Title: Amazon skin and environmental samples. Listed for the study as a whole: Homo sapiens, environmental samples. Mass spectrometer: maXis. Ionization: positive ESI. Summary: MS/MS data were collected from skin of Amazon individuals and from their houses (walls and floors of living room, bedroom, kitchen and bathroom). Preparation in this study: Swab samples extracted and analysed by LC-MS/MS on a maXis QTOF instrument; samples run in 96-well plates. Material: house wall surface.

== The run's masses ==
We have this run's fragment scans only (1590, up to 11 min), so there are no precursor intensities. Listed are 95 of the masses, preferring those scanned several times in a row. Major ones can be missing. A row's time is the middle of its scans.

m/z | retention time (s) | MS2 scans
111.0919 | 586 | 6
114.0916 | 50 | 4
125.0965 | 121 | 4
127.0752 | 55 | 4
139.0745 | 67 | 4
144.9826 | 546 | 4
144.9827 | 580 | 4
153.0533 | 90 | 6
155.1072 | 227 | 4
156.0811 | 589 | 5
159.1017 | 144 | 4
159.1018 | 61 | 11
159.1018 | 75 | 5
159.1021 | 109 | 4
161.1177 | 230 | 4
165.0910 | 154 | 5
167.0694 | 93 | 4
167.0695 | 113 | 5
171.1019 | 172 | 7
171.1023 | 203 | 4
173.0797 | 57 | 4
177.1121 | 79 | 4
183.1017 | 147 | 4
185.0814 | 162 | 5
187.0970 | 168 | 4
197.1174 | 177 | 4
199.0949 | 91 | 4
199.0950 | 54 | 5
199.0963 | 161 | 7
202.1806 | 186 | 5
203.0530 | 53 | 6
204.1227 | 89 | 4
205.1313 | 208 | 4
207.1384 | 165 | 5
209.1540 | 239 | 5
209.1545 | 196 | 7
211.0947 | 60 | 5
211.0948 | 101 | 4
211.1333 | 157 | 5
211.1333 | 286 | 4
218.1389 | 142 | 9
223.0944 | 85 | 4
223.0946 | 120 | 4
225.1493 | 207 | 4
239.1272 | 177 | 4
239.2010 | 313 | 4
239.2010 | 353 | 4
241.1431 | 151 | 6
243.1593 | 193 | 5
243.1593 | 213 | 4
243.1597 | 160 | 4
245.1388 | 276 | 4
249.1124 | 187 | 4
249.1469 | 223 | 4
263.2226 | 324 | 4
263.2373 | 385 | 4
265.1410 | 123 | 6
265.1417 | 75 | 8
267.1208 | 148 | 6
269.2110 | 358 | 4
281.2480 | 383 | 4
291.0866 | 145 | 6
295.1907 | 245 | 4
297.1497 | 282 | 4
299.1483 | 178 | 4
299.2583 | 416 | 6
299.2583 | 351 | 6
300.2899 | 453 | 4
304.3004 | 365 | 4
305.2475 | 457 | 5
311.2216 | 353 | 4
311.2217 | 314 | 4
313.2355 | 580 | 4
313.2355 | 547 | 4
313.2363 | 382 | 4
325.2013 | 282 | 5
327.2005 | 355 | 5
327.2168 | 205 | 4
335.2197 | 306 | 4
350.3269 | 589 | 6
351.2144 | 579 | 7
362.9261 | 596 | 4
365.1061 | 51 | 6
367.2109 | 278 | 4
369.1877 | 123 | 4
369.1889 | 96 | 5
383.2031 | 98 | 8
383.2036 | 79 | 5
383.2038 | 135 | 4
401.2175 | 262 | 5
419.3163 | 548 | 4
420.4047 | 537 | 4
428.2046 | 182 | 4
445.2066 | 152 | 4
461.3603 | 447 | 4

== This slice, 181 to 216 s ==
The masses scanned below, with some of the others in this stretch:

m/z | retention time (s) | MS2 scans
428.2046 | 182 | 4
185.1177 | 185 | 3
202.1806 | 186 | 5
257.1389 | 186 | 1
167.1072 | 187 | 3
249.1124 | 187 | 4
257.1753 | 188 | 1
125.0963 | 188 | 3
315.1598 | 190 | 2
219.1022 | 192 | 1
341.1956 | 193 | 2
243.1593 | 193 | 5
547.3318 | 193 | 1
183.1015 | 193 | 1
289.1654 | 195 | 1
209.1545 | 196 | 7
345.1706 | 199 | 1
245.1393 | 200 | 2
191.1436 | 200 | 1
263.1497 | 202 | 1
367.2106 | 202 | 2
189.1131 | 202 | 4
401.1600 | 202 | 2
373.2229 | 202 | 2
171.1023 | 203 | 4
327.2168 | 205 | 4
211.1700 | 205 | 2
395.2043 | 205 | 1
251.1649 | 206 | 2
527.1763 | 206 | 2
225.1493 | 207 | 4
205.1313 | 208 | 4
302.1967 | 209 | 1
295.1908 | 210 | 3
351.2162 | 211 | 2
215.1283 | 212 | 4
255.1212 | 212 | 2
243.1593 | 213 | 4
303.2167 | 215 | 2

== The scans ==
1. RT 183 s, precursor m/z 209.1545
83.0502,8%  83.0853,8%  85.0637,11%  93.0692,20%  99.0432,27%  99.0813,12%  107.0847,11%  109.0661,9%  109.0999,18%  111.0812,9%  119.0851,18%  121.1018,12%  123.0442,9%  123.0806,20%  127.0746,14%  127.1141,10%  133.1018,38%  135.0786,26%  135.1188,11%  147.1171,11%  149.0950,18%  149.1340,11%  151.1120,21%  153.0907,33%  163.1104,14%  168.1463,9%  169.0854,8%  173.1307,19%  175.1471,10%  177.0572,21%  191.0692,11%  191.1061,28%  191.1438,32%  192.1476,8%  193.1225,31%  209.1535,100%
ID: The ion is C13H21O2+.
Peak assignments:
  83.0853 C6H11+
  93.0692 C7H9+
  99.0432 C5H7O2+
  99.0813 C6H11O+
  107.0847 C8H11+
  111.0812 C7H11O+ (C6H10O lost)
  119.0851 C9H11+ (C4H10O2 lost)
  121.1018 C9H13+ (C4H8O2 lost)
  123.0442 C7H7O2+ (C6H14 lost)
  123.0806 C8H11O+ (C5H10O lost)
  127.0746 C7H11O2+ (C6H10 lost)
  133.1018 C10H13+ (C3H8O2 lost)
  147.1171 C11H15+ (C2H6O2 lost)
  151.1120 C10H15O+ (C3H6O lost)
  153.0907 C9H13O2+ (C4H8 lost)
  191.1438 C13H19O+ (H2O lost)
  193.1225 C12H17O2+ (CH4 lost)
  209.1535 precursor

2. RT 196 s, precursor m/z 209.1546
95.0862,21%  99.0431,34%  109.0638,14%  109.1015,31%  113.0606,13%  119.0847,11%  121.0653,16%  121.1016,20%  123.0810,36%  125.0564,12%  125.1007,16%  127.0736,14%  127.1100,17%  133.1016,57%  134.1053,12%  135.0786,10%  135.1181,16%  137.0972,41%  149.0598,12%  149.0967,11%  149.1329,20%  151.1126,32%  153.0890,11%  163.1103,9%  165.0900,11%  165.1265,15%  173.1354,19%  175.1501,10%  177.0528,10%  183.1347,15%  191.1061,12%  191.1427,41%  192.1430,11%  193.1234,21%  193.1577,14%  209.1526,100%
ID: The ion is C13H21O2+.
Peak assignments:
  95.0862 C7H11+
  99.0431 C5H7O2+
  109.0638 C7H9O+
  109.1015 C8H13+
  113.0606 C6H9O2+ (C7H12 lost)
  119.0847 C9H11+ (C4H10O2 lost)
  121.0653 C8H9O+ (C5H12O lost)
  121.1016 C9H13+ (C4H8O2 lost)
  123.0810 C8H11O+ (C5H10O lost)
  133.1016 C10H13+ (C3H8O2 lost)
  149.0967 C10H13O+ (C3H8O lost)
  149.1329 C11H17+ (C2H4O2 lost)
  151.1126 C10H15O+ (C3H6O lost)
  165.0900 C10H13O2+ (C3H8 lost)
  165.1265 C11H17O+ (C2H4O lost)
  191.1427 C13H19O+ (H2O lost)
  193.1234 C12H17O2+ (CH4 lost)
  209.1526 precursor

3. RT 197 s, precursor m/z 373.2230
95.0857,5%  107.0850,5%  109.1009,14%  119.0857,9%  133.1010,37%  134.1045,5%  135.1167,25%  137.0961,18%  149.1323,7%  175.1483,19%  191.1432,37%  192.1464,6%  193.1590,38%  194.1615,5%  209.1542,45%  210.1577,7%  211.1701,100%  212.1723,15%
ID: The ion is C19H33O7+.
Peak assignments:
  95.0857 C7H11+
  107.0850 C8H11+
  109.1009 C8H13+
  119.0857 C9H11+
  133.1010 C10H13+
  135.1167 C10H15+
  137.0961 C9H13O+
  149.1323 C11H17+
  175.1483 C13H19+
  191.1432 C13H19O+
  193.1590 C13H21O+
  209.1542 C13H21O2+
  211.1701 C13H23O2+

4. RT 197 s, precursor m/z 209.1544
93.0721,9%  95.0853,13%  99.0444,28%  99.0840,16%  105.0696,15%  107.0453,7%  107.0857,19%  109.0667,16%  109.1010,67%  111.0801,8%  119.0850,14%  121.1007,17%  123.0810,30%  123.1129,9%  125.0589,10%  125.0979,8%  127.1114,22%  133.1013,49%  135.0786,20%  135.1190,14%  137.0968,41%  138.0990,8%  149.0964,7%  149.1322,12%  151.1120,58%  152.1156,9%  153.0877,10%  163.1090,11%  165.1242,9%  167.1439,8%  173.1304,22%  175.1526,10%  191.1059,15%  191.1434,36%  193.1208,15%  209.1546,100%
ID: The ion is C13H21O2+.
Peak assignments:
  95.0853 C7H11+
  99.0444 C5H7O2+
  105.0696 C8H9+
  107.0857 C8H11+
  109.1010 C8H13+
  111.0801 C7H11O+ (C6H10O lost)
  119.0850 C9H11+ (C4H10O2 lost)
  121.1007 C9H13+ (C4H8O2 lost)
  123.0810 C8H11O+ (C5H10O lost)
  125.0589 C7H9O2+ (C6H12 lost)
  127.1114 C8H15O+ (C5H6O lost)
  133.1013 C10H13+ (C3H8O2 lost)
  137.0968 C9H13O+ (C4H8O lost)
  149.0964 C10H13O+ (C3H8O lost)
  149.1322 C11H17+ (C2H4O2 lost)
  151.1120 C10H15O+ (C3H6O lost)
  167.1439 C11H19O+ (C2H2O lost)
  191.1434 C13H19O+ (H2O lost)
  209.1546 precursor

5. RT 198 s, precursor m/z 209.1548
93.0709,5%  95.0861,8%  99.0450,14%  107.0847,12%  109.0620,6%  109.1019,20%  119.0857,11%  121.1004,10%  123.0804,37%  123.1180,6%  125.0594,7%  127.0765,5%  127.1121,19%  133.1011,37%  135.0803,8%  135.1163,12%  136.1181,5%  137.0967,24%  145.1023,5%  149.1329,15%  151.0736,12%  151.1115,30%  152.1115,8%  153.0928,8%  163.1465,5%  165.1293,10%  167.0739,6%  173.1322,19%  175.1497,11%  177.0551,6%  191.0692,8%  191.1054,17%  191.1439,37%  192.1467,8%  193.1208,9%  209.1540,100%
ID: The ion is C13H21O2+.
Ranked candidates for C13H20O2 [M+H]+:
  0.09 CC(=O)C=CC12OC1(C)CCCC2(C)C
  0.03 3,3,5-trimethyl-4-[(E)-3-oxobut-1-enyl]cyclohexan-1-one, CC(=O)C=CC1C(C)CC(=O)CC1(C)C
  0.88 not listed
Peak assignments:
  93.0709 C7H9+
  95.0861 C7H11+
  99.0450 C5H7O2+
  107.0847 C8H11+
  109.1019 C8H13+
  119.0857 C9H11+ (C4H10O2 lost)
  121.1004 C9H13+ (C4H8O2 lost)
  123.0804 C8H11O+ (C5H10O lost)
  125.0594 C7H9O2+ (C6H12 lost)
  127.1121 C8H15O+ (C5H6O lost)
  133.1011 C10H13+ (C3H8O2 lost)
  135.0803 C9H11O+ (C4H10O lost)
  135.1163 C10H15+ (C3H6O2 lost)
  137.0967 C9H13O+ (C4H8O lost)
  149.1329 C11H17+ (C2H4O2 lost)
  151.1115 C10H15O+ (C3H6O lost)
  173.1322 C13H17+ (2 H2O lost)
  191.1439 C13H19O+ (H2O lost)
  209.1540 precursor

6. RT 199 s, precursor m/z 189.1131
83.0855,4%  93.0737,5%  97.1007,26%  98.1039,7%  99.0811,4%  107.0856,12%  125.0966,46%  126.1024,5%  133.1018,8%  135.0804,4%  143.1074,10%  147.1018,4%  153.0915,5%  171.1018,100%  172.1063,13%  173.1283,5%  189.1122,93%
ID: [M+H]+ of C9H16O4. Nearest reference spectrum Azelaic acid, OC(=O)CCCCCCCC(=O)O; the fit is partial, so an isomer is as likely. In shorthand, FA 9:1;O2.
Peak assignments:
  83.0855 C6H11+
  97.1007 C7H13+ (C2H4O4 lost)
  107.0856 C8H11+
  125.0966 C8H13O+ (CH2O2 + H2O lost)
  135.0804 C9H11O+ (3 H2O lost)
  143.1074 C8H15O2+ (CH2O2 lost)
  153.0915 C9H13O2+ (2 H2O lost)
  171.1018 C9H15O3+ (H2O lost)
  189.1122 precursor

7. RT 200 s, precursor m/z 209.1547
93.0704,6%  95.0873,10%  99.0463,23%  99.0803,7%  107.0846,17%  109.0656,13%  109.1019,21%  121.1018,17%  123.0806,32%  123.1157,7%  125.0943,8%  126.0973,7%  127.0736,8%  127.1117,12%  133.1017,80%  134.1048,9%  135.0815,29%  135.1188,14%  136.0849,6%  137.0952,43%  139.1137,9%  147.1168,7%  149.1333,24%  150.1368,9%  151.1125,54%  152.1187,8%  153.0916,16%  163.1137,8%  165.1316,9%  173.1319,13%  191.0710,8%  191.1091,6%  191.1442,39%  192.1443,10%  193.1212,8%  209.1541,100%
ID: The ion is C13H21O2+.
Peak assignments:
  93.0704 C7H9+
  99.0803 C6H11O+
  107.0846 C8H11+
  109.0656 C7H9O+
  109.1019 C8H13+
  121.1018 C9H13+ (C4H8O2 lost)
  123.0806 C8H11O+ (C5H10O lost)
  127.1117 C8H15O+ (C5H6O lost)
  133.1017 C10H13+ (C3H8O2 lost)
  135.0815 C9H11O+ (C4H10O lost)
  137.0952 C9H13O+ (C4H8O lost)
  147.1168 C11H15+ (C2H6O2 lost)
  149.1333 C11H17+ (C2H4O2 lost)
  151.1125 C10H15O+ (C3H6O lost)
  153.0916 C9H13O2+ (C4H8 lost)
  173.1319 C13H17+ (2 H2O lost)
  191.1442 C13H19O+ (H2O lost)
  193.1212 C12H17O2+ (CH4 lost)
  209.1541 precursor

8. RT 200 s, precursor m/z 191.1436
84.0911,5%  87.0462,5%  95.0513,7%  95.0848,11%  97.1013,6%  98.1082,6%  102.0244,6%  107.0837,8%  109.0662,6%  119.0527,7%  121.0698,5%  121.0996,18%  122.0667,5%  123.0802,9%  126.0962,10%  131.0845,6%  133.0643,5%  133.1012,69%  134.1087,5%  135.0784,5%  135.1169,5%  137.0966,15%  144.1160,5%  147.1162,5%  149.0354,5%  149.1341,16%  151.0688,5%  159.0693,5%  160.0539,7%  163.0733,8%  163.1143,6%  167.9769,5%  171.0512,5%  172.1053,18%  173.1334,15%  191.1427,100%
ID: The ion is C13H19O+.
Ranked candidates for C13H18O [M+H]+:
  0.04 4-(2,6,6-trimethylcyclohex-2-en-1-ylidene)but-3-en-2-one, CC(=O)C=C=C1C(C)=CCCC1(C)C
  0.03 3-propan-2-ylidenespiro[4.5]dec-9-en-8-one, CC(C)=C1CCC2(C=CC(=O)CC2)C1
  0.03 4-(2,4,4-trimethylcyclohexa-1,5-dien-1-yl)but-3-en-2-one, CC(=O)C=CC1=C(C)CC(C)(C)C=C1
  0.90 not listed
Peak assignments:
  95.0848 C7H11+ (C6H8O lost)
  97.1013 C7H13+ (C6H6O lost)
  123.0802 C8H11O+ (C5H8 lost)
  131.0845 C10H11+ (C3H8O lost)
  133.0643 C9H9O+ (C4H10 lost)
  133.1012 C10H13+ (C3H6O lost)
  135.1169 C10H15+ (C3H4O lost)
  137.0966 C9H13O+ (C4H6 lost)
  147.1162 C11H15+ (C2H4O lost)
  173.1334 C13H17+ (H2O lost)
  191.1427 precursor

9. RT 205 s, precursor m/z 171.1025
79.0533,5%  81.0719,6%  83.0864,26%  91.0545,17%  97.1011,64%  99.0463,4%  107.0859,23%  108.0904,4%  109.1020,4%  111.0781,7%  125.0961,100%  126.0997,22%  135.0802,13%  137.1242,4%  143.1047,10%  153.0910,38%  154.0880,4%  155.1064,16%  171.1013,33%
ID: Comes out with scan 6, and the two masses fit one molecule, C9H16O4, as [M+H]+ there and [M+H-H2O]+ here. That would make the ion C9H15O3+.
Peak assignments:
  79.0533 C6H7+ (C3H8O3 lost)
  83.0864 C6H11+ (C3H4O3 lost)
  91.0545 C7H7+
  97.1011 C7H13+ (C2H2O3 lost)
  107.0859 C8H11+ (CH2O2 + H2O lost)
  109.1020 C8H13+ (CH2O3 lost)
  125.0961 C8H13O+ (CH2O2 lost)
  135.0802 C9H11O+ (2 H2O lost)
  153.0910 C9H13O2+ (H2O lost)
  171.1013 precursor

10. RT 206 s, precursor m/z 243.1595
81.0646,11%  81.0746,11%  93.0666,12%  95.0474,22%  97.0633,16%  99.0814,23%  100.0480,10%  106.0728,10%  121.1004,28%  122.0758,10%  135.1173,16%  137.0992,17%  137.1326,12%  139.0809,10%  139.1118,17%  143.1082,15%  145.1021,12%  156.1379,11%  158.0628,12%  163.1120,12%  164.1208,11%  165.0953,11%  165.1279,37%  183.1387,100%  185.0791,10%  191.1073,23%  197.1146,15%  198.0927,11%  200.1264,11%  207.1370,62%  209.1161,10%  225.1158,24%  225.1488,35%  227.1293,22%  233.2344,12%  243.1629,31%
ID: Ion C13H23O4+, likely [M+H]+ of C13H22O4; structure open.
Peak assignments:
  99.0814 C6H11O+
  121.1004 C9H13+
  135.1173 C10H15+
  137.1326 C10H17+
  139.1118 C9H15O+
  145.1021 C11H13+
  163.1120 C11H15O+
  165.1279 C11H17O+ (C2H6O3 lost)
  183.1387 C11H19O2+ (C2H4O2 lost)
  191.1073 C12H15O2+
  207.1370 C13H19O2+ (2 H2O lost)
  209.1161 C12H17O3+
  225.1488 C13H21O3+ (H2O lost)

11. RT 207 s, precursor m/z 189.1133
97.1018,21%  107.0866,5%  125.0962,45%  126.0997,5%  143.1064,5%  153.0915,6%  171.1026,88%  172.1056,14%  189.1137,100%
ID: Putatively Azelaic acid (C9H16O4, [M+H]+): O=C(O)CCCCCCCC(=O)O A positional isomer or stereoisomer could give the same spectrum.
Peak assignments:
  97.1018 C7H13+ (C2H4O4 lost)
  125.0962 C8H13O+ (CH2O2 + H2O lost)
  143.1064 C8H15O2+ (CH2O2 lost)
  153.0915 C9H13O2+ (2 H2O lost)
  171.1026 C9H15O3+ (H2O lost)
  189.1137 precursor

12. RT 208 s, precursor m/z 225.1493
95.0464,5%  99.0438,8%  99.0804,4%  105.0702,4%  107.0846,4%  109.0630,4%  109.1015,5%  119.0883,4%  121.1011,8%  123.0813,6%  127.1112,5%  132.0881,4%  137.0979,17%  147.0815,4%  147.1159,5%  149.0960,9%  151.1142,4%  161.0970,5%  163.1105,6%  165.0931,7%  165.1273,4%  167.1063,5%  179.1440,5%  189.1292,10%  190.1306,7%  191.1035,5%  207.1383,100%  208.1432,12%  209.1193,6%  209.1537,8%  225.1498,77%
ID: Ion C13H21O3+, likely [M+H]+ of C13H20O3; structure open.
Peak assignments:
  99.0438 C5H7O2+
  99.0804 C6H11O+
  105.0702 C8H9+
  107.0846 C8H11+
  109.1015 C8H13+
  121.1011 C9H13+
  123.0813 C8H11O+
  127.1112 C8H15O+ (C5H6O2 lost)
  147.0815 C10H11O+
  147.1159 C11H15+ (C2H6O3 lost)
  149.0960 C10H13O+ (C3H8O2 lost)
  161.0970 C11H13O+
  165.1273 C11H17O+ (C2H4O2 lost)
  167.1063 C10H15O2+ (C3H6O lost)
  179.1440 C12H19O+ (CH2O2 lost)
  207.1383 C13H19O2+ (H2O lost)
  225.1498 precursor

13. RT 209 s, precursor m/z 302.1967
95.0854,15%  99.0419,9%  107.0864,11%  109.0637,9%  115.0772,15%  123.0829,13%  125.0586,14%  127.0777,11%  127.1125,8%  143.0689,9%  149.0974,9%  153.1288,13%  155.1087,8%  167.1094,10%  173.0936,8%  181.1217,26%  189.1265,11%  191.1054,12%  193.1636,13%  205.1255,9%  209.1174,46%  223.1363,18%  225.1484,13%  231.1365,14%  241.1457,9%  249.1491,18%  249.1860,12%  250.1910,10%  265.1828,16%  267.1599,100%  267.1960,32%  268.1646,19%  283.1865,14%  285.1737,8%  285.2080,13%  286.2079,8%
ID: The ion is C15H28NO5+.
Peak assignments:
  95.0854 C7H11+
  107.0864 C8H11+
  127.1125 C8H15O+
  181.1217 C11H17O2+
  189.1265 C13H17O+
  191.1054 C12H15O2+
  209.1174 C12H17O3+
  225.1484 C13H21O3+ (C2H7NO2 lost)
  231.1365 C15H19O2+
  249.1491 C15H21O3+ (2 H2O + NH3 lost)
  267.1599 C15H23O4+ (H2O + NH3 lost)

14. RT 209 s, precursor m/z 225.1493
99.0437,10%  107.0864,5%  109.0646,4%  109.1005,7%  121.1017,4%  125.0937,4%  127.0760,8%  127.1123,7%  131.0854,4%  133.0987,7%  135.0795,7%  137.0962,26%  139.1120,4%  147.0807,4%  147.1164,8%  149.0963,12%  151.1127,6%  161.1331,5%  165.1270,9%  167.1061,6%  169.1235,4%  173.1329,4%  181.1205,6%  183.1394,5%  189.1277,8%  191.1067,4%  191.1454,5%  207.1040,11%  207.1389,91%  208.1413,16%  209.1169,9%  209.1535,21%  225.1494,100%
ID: The ion is C13H21O3+.
Peak assignments:
  99.0437 C5H7O2+
  107.0864 C8H11+
  109.0646 C7H9O+
  109.1005 C8H13+
  121.1017 C9H13+
  127.0760 C7H11O2+ (C6H10O lost)
  127.1123 C8H15O+ (C5H6O2 lost)
  131.0854 C10H11+
  135.0795 C9H11O+ (C4H10O2 lost)
  137.0962 C9H13O+ (C4H8O2 lost)
  139.1120 C9H15O+ (C4H6O2 lost)
  147.0807 C10H11O+
  147.1164 C11H15+ (C2H6O3 lost)
  149.0963 C10H13O+ (C3H8O2 lost)
  151.1127 C10H15O+ (C3H6O2 lost)
  161.1331 C12H17+ (CH2O2 + H2O lost)
  165.1270 C11H17O+ (C2H4O2 lost)
  167.1061 C10H15O2+ (C3H6O lost)
  189.1277 C13H17O+ (2 H2O lost)
  191.1067 C12H15O2+
  207.1389 C13H19O2+ (H2O lost)
  209.1169 C12H17O3+ (CH4 lost)
  225.1494 precursor

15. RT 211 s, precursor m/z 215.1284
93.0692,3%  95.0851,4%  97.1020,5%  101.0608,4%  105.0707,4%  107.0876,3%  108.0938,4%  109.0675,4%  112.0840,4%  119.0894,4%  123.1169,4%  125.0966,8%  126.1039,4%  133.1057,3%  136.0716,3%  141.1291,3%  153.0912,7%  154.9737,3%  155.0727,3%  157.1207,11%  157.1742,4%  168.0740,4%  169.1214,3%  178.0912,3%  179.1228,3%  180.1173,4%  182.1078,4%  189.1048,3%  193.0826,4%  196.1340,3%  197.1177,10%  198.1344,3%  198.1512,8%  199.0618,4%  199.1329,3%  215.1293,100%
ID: Tentative composition C11H19O4+.

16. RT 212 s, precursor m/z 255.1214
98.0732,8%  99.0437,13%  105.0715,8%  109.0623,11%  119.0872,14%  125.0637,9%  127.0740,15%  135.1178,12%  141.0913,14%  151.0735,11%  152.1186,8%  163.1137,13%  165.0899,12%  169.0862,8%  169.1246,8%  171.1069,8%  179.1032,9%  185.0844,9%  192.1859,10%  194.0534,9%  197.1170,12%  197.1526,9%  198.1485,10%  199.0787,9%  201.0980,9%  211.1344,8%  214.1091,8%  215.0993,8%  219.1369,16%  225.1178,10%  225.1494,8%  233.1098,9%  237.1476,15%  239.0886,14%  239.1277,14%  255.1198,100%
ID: Tentative composition C11H20NaO5+. This ion alone may not settle the call.

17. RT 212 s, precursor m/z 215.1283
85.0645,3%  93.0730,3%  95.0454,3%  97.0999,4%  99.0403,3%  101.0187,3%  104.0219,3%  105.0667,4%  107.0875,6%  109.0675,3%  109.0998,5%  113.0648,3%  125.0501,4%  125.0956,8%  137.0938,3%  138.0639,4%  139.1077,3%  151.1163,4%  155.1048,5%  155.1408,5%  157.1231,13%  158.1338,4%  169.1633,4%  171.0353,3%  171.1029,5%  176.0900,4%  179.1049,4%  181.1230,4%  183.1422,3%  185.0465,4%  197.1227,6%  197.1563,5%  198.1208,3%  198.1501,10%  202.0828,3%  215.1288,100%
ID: Tentative composition C11H19O4+.

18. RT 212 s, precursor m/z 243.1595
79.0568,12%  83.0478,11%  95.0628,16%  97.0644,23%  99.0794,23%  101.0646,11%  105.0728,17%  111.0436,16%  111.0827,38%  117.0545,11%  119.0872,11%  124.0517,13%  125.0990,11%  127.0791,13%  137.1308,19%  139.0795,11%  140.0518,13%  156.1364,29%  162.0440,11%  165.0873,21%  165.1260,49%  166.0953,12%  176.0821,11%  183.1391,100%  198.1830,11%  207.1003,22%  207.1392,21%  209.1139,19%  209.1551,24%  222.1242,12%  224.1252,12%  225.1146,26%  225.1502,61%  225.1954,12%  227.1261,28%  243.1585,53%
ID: Tentative composition C13H23O4+. A better scan would help confirm this.

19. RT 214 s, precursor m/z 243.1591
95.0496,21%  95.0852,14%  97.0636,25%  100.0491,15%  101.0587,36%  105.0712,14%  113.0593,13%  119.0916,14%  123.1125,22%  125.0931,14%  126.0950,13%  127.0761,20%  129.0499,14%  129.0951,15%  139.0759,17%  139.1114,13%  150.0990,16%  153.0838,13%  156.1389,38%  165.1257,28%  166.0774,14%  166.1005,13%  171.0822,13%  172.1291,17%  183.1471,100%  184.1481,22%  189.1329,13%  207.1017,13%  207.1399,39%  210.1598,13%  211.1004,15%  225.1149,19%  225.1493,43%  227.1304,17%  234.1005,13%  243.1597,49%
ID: Tentative composition C13H23O4+. Some main peaks are unassigned, so the spectrum may be mixed.

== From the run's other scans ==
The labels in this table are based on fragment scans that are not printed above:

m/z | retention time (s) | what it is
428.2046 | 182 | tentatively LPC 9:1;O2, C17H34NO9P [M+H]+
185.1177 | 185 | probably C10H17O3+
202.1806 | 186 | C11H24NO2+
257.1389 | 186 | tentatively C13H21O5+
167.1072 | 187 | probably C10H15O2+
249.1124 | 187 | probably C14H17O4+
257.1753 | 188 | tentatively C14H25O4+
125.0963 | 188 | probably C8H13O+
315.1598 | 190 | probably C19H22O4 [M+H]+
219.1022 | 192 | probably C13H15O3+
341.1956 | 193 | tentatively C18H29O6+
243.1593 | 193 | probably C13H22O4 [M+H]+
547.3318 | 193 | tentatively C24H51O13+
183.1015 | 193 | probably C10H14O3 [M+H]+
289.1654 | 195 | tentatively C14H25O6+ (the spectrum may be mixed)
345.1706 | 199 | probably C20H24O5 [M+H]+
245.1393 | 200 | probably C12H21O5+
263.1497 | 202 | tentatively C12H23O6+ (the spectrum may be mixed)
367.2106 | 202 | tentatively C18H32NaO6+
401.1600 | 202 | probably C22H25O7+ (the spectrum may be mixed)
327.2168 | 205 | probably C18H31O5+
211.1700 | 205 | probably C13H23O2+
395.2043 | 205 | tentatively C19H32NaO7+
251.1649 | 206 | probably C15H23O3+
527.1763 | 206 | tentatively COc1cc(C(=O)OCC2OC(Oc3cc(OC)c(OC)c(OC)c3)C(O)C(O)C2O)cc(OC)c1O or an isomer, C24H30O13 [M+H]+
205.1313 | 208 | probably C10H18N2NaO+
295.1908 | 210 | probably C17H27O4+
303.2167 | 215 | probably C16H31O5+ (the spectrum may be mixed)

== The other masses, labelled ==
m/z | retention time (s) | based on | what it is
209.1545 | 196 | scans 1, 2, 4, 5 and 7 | C13H21O2+
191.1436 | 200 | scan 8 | C13H19O+
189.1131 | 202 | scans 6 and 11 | putatively Azelaic acid, C9H16O4 [M+H]+
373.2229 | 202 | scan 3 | C19H33O7+
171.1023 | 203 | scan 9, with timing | probably [M+H-H2O]+ of the molecule that gives 189.1131 (putatively Azelaic acid)
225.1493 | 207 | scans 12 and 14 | probably C13H20O3 [M+H]+
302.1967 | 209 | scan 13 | C15H28NO5+
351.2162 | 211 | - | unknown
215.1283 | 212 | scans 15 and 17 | tentatively C11H19O4+
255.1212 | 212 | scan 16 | tentatively C11H20NaO5+
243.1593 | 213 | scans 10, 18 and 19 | probably C13H22O4 [M+H]+

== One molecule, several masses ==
- At 202 s, 2 masses probably come from one molecule, putatively Azelaic acid (C9H16O4): 189.1131 [M+H]+ and 171.1023 [M+H-H2O]+.